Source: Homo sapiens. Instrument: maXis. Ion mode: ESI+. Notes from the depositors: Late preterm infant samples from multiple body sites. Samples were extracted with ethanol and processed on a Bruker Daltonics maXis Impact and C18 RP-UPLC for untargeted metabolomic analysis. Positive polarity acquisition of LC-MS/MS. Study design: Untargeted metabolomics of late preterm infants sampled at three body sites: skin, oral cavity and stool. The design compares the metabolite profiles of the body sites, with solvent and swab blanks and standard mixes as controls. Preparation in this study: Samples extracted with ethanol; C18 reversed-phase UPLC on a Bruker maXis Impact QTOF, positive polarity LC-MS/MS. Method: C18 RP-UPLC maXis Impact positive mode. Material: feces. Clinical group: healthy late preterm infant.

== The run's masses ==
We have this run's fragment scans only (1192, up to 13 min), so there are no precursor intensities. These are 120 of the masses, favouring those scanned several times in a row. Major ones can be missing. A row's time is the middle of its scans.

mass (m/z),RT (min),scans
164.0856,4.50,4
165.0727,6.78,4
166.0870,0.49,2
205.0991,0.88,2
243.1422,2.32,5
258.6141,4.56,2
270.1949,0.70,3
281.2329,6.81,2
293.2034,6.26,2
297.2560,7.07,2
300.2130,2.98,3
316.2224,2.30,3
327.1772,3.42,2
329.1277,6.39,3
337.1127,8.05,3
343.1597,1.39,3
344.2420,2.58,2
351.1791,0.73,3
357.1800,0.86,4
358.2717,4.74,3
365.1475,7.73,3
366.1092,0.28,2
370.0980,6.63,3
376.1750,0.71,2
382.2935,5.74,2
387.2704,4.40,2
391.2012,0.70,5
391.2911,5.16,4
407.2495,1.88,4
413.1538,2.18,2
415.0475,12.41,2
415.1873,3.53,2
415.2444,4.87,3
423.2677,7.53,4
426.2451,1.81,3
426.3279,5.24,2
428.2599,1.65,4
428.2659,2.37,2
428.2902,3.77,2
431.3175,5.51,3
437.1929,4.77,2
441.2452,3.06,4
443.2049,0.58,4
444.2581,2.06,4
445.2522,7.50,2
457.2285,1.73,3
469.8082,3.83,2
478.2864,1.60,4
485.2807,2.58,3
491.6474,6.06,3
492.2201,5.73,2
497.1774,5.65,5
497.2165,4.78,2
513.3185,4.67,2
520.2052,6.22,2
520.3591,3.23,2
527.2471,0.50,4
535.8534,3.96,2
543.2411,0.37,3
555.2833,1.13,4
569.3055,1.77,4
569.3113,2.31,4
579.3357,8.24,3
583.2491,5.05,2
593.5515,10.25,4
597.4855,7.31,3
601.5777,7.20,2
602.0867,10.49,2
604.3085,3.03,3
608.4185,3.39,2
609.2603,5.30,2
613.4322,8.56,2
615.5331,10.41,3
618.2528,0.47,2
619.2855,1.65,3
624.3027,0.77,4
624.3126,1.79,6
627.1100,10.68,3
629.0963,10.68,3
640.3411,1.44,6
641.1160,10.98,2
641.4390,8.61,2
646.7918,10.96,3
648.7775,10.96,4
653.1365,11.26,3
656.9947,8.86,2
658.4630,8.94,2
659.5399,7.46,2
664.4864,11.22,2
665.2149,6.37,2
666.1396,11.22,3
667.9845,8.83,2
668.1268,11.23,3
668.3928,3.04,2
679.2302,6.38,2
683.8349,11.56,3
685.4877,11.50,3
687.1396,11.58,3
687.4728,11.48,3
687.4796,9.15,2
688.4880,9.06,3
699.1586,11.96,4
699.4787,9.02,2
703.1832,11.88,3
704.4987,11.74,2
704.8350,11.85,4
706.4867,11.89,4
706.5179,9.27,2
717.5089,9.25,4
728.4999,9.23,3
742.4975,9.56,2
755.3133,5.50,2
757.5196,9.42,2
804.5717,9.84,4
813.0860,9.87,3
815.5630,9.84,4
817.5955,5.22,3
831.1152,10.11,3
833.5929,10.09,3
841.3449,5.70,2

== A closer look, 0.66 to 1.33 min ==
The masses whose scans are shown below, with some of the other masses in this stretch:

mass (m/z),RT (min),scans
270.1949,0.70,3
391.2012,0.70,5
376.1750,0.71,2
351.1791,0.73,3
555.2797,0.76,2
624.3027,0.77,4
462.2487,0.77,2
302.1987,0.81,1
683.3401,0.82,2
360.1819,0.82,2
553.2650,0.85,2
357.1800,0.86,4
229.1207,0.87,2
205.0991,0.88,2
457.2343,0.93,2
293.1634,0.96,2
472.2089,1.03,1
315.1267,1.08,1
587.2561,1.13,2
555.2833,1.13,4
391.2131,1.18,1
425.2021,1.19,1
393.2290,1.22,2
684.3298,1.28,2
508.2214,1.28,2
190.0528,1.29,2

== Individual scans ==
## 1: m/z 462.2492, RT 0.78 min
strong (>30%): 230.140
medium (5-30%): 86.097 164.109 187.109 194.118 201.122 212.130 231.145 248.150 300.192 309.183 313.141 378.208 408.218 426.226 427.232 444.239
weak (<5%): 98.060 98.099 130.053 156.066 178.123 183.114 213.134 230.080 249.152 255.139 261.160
C20H36N3O9+; most likely C20H35N3O9 as [M+H]+. No structure assigned. (p = 0.96). Class: Carboxylic acids and derivatives.
Chance of each structure for C20H35N3O9 [M+H]+:
  CCC(C)C(NCC(=O)C(O)C(O)C(O)CO)C(=O)N1CCCC1C(=O)NC(C)C(=O)O (in silico), p=9%
  CC(C)CC(NCC(=O)C(O)C(O)C(O)CO)C(=O)N1CCCC1C(=O)NC(C)C(=O)O (in silico), p=9%
  other, p=82%
Assigned peaks:
  m/z 86.097 C5H12N+
  m/z 164.109 C10H14NO+
  m/z 187.109 C8H15N2O3+
  m/z 194.118 C11H16NO2+
  m/z 201.122 C9H17N2O3+
  m/z 212.130 C11H18NO3+
  m/z 230.140 C11H20NO4+
  m/z 248.150 C11H22NO5+
  m/z 255.139 C17H19O2+
  m/z 300.192 C14H26N3O4+
  m/z 309.183 C16H25N2O4+
  m/z 408.218 C20H30N3O6+
  m/z 426.226 C20H32N3O7+
  m/z 444.239 C20H34N3O8+

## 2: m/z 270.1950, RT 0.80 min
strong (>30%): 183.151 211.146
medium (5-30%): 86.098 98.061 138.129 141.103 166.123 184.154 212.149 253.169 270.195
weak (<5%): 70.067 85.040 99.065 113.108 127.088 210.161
C12H24N5O2+; most likely C12H23N5O2 as [M+H]+. No structure assigned. (p = 0.99).
Chance of each structure for C12H23N5O2 [M+H]+:
  cyclo(L-Leu-Arg), CC(C)CC1NC(=O)C(CCCNC(=N)N)NC1=O, p=44%
  CCC(C)C1NC(=O)C(CCCNC(=N)N)NC1=O (in silico), p=7%
  other, p=49%
Assigned peaks:
  m/z 86.098 C5H12N+
  m/z 98.061 C5H8NO+
  m/z 138.129 C9H16N+
  m/z 141.103 C7H13N2O+
  m/z 166.123 C10H16NO+
  m/z 183.151 C10H19N2O+
  m/z 211.146 C11H19N2O2+
  m/z 253.169 C12H21N4O2+
  m/z 270.195 C12H24N5O2+ precursor

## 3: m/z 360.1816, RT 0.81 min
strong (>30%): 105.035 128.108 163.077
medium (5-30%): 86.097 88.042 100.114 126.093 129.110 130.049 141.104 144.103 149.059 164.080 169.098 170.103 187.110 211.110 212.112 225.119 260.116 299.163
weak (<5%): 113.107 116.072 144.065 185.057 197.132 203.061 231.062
Best ion formula, uncertain: C20H26NO5+. (p = 0.72).
Assigned peaks:
  m/z 105.035 C7H5O+
  m/z 149.059 C9H9O2+
  m/z 163.077 C10H11O2+
  m/z 187.110 C13H15O+
  m/z 197.132 C15H17+
  m/z 211.110 C15H15O+
  m/z 299.163 C19H23O3+

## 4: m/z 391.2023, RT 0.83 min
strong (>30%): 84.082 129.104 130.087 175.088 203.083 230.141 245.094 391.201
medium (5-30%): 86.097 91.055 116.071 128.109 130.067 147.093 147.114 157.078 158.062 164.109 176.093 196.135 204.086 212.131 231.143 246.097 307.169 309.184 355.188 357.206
C19H27N4O5+; most likely C19H26N4O5 as [M+H]+. No structure assigned. (p = 0.80).
Chance of each structure for C19H26N4O5 [M+H]+:
  NCCCCC(NC(=O)CC1NC(=O)C(Cc2ccccc2)NC1=O)C(=O)O (in silico), p=15%
  other, p=85%
Assigned peaks:
  m/z 84.082 C5H10N+
  m/z 86.097 C5H12N+
  m/z 91.055 C7H7+
  m/z 116.071 C5H10NO2+
  m/z 128.109 C7H14NO+
  m/z 129.104 C6H13N2O+
  m/z 130.067 C9H8N+
  m/z 130.087 C6H12NO2+
  m/z 147.093 C9H11N2+
  m/z 147.114 C6H15N2O2+
  m/z 157.078 C10H9N2+
  m/z 158.062 C10H8NO+
  m/z 175.088 C10H11N2O+
  m/z 196.135 C11H18NO2+
  m/z 203.083 C11H11N2O2+
  m/z 391.201 C19H27N4O5+ precursor

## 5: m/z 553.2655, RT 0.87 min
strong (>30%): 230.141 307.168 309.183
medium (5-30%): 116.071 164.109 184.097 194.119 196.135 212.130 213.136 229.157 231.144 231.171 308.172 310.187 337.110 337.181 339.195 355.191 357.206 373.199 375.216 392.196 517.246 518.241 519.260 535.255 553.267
Losses from the precursor: H2O to 535.255, 2 H2O to 517.246, C6H12O6 to 373.199, C12H20O10 to 229.157. Small ions: 116.071 C5H10NO2+. Candidate ion formulas, none certain: C29H37N4O7+ 0.19.

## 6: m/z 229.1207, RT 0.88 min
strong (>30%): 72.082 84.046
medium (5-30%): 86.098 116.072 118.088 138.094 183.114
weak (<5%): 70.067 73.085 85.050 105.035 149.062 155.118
The ion is C10H17N2O4+. (p = 1.00).
Chance of each structure for C10H16N2O4 [M+H]+:
  Pyroglutamylvaline, CC(C)C(NC(=O)C1CCC(=O)N1)C(=O)O, p=29%
  3-(3,6-dioxo-5-propan-2-ylpiperazin-2-yl)propanoic acid, CC(C)C1NC(=O)C(CCC(=O)O)NC1=O, p=7%
  other, p=64%
Assigned peaks:
  m/z 72.082 C4H10N+
  m/z 84.046 C4H6NO+
  m/z 86.098 C5H12N+
  m/z 116.072 C5H10NO2+
  m/z 118.088 C5H12NO2+
  m/z 155.118 C8H15N2O+
  m/z 183.114 C9H15N2O2+

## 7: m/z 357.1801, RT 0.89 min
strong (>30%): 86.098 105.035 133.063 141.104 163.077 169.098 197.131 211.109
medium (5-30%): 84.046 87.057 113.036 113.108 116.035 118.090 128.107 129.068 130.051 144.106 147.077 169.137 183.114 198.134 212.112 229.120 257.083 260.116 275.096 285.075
C15H25N4O6+; most likely C15H24N4O6 as [M+H]+. No structure assigned. (p = 0.91).
Chance of each structure for C15H24N4O6 [M+H]+:
  CCC(C)C(NC(=O)C1CCC(=O)N1)C(=O)NC(CC(N)=O)C(=O)O (in silico), p=16%
  CC(C)CC(NC(=O)C1CCC(=O)N1)C(=O)NC(CC(N)=O)C(=O)O (in silico), p=4%
  other, p=80%
Assigned peaks:
  m/z 84.046 C4H6NO+
  m/z 86.098 C5H12N+
  m/z 87.057 C3H7N2O+
  m/z 105.035 C7H5O+
  m/z 113.036 C4H5N2O2+
  m/z 113.108 C6H13N2+
  m/z 116.035 C4H6NO3+
  m/z 128.107 C7H14NO+
  m/z 129.068 C5H9N2O2+
  m/z 130.051 C5H8NO3+
  m/z 133.063 C4H9N2O3+
  m/z 141.104 C7H13N2O+
  m/z 147.077 C5H11N2O3+
  m/z 163.077 C10H11O2+
  m/z 169.098 C8H13N2O2+
  m/z 183.114 C9H15N2O2+
  m/z 197.131 C10H17N2O2+
  m/z 211.109 C10H15N2O3+
  m/z 229.120 C10H17N2O4+
  m/z 275.096 C9H15N4O6+

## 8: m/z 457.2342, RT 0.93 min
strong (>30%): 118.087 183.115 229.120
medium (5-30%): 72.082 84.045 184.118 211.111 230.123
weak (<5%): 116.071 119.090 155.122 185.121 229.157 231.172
Best ion formula, uncertain: C20H33N4O8+. (p = 0.79). Class: Carboxylic acids and derivatives.
Assigned peaks:
  m/z 72.082 C4H10N+
  m/z 84.045 C4H6NO+
  m/z 118.087 C5H12NO2+
  m/z 183.115 C9H15N2O2+
  m/z 211.111 C15H15O+
  m/z 231.172 C11H23N2O3+

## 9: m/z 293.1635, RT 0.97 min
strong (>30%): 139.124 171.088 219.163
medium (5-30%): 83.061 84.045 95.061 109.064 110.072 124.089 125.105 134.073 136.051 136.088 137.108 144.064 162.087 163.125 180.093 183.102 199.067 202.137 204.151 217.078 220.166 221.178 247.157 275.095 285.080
The ion is C14H21N4O3+. A better scan would help confirm this. (p = 0.91).
Assigned peaks:
  m/z 83.061 C4H7N2+
  m/z 84.045 C4H6NO+
  m/z 95.061 C5H7N2+
  m/z 109.064 C7H9O+
  m/z 110.072 C5H8N3+
  m/z 136.051 C6H6N3O+
  m/z 137.108 C8H13N2+
  m/z 139.124 C8H15N2+
  m/z 162.087 C5H12N3O3+
  m/z 163.125 C10H15N2+
  m/z 171.088 C6H11N4O2+
  m/z 183.102 C10H15O3+
  m/z 204.151 C12H18N3+
  m/z 221.178 C12H21N4+
  m/z 247.157 C13H19N4O+

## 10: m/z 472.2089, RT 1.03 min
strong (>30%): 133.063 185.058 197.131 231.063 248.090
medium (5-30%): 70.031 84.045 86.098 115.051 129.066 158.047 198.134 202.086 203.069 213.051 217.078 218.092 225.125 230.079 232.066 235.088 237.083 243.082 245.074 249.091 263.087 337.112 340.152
C19H30N5O9+; most likely C19H29N5O9 as [M+H]+. No structure assigned. (p = 0.92).
Assigned peaks:
  m/z 70.031 C3H4NO+
  m/z 84.045 C4H6NO+
  m/z 86.098 C5H12N+
  m/z 115.051 C4H7N2O2+
  m/z 129.066 C5H9N2O2+
  m/z 185.058 C7H9N2O4+
  m/z 197.131 C15H17+
  m/z 202.086 C12H12NO2+
  m/z 213.051 C8H9N2O5+
  m/z 218.092 C11H12N3O2+
  m/z 225.125 C11H17N2O3+
  m/z 235.088 C15H11N2O+
  m/z 237.083 C6H13N4O6+
  m/z 340.152 C15H22N3O6+

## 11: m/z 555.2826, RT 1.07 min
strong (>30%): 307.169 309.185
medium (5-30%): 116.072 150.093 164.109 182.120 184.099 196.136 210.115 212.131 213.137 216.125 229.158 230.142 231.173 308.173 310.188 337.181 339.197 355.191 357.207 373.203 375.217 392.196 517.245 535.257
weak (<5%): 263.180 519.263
Losses from the precursor: C6H12O6 to 375.217, C12H20O10 to 231.173. Small ions: 116.072 C5H10NO2+. Candidate ion formulas, none certain: C29H39N4O7+ 0.17; C34H39N2O5+ 0.09.

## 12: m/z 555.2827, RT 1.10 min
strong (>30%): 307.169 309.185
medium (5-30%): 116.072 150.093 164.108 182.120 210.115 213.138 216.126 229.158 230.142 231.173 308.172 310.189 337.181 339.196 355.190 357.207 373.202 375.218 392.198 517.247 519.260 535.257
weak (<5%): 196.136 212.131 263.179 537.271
Losses from the precursor: C6H12O6 to 375.218, C12H20O10 to 231.173. Small ions: 116.072 C5H10NO2+. Candidate ion formulas, none certain: C29H39N4O7+ 0.15; C34H39N2O5+ 0.09.

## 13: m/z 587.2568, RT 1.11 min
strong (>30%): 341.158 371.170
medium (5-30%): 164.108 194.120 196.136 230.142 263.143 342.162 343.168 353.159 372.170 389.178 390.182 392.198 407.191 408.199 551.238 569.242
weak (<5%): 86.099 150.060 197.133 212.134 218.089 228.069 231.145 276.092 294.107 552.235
Losses from the precursor: 2 H2O to 551.238, C6H12O6 to 407.191.

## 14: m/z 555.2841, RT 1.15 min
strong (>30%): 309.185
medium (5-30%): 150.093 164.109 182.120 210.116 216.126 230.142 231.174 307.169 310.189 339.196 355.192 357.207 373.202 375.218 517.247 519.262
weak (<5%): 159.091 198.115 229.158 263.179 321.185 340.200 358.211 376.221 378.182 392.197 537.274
Losses from the precursor: C6H12O6 to 375.218, C12H20O10 to 231.174. Candidate ion formulas, none certain: C34H39N2O5+ 0.12.

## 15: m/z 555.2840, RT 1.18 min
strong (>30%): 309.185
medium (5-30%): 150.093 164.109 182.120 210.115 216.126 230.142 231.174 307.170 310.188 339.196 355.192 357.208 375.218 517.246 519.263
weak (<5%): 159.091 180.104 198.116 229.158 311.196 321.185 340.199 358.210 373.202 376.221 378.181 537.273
Losses from the precursor: C6H12O6 to 375.218, C12H20O10 to 231.174.

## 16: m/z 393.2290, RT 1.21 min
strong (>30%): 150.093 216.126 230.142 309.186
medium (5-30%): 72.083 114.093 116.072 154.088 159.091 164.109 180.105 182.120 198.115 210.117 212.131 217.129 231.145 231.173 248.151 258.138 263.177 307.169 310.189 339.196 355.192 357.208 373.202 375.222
C17H33N2O8+; most likely C17H32N2O8 as [M+H]+. No structure assigned. (p = 0.97). Class: Carboxylic acids and derivatives.
Assigned peaks:
  m/z 114.093 C6H12NO+
  m/z 116.072 C5H10NO2+
  m/z 150.093 C9H12NO+
  m/z 154.088 C8H12NO2+
  m/z 159.091 C10H11N2+
  m/z 164.109 C10H14NO+
  m/z 248.151 C11H22NO5+
  m/z 263.177 C15H23N2O2+
  m/z 307.169 C16H23N2O4+

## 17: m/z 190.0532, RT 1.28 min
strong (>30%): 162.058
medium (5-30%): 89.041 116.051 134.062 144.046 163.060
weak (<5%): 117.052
Reads as metal adduct ion. (p = 0.68)

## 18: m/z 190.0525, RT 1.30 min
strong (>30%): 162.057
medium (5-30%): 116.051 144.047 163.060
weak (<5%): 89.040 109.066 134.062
C7H12NO3S+; most likely C7H11NO3S as [M+H]+. No structure assigned. (p = 0.96).
Chance of each structure for C7H11NO3S [M+H]+:
  CC(NC1CCSC1=O)C(=O)O, p=11%
  CC1(C)SCC(C(=O)O)N1C=O, p=10%
  3-[formyl(methyl)amino]thiolane-3-carboxylic acid, CN(C=O)C1(C(=O)O)CCSC1, p=5%
  3-formyl-5,5-dimethyl-1,3-thiazolidine-4-carboxylic acid, CC1(C)SCN(C=O)C1C(=O)O, p=4%
  6,6-dimethyl-5-oxothiomorpholine-3-carboxylic acid, CC1(C)SCC(C(=O)O)NC1=O, p=4%
  other, p=66%
Assigned peaks:
  m/z 144.047 C6H10NOS+
  m/z 162.057 C6H12NO2S+

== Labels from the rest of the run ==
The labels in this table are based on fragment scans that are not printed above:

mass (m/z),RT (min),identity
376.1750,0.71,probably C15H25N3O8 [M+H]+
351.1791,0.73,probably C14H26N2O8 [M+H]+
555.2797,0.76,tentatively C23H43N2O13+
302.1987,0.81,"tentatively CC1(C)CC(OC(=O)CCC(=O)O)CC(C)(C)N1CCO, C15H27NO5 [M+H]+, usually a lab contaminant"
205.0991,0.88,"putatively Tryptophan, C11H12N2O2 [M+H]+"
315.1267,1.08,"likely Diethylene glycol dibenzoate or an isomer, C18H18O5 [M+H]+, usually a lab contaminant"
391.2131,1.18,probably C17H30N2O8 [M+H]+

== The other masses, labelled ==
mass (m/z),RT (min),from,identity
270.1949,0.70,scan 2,probably C12H23N5O2 [M+H]+
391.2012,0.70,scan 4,probably C19H26N4O5 [M+H]+
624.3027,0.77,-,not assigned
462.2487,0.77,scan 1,probably C20H35N3O9 [M+H]+
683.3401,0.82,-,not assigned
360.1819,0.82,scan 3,tentatively C20H26NO5+
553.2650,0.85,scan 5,not assigned
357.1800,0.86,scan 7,probably C15H24N4O6 [M+H]+
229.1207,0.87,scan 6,C10H17N2O4+
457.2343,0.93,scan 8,tentatively C20H33N4O8+
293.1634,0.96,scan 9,probably C14H21N4O3+
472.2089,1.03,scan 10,probably C19H29N5O9 [M+H]+
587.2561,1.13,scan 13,not assigned
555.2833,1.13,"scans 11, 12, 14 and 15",not assigned
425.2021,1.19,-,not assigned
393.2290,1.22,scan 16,probably C17H32N2O8 [M+H]+
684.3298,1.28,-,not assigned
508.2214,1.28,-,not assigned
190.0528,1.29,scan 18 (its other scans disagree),probably C7H11NO3S [M+H]+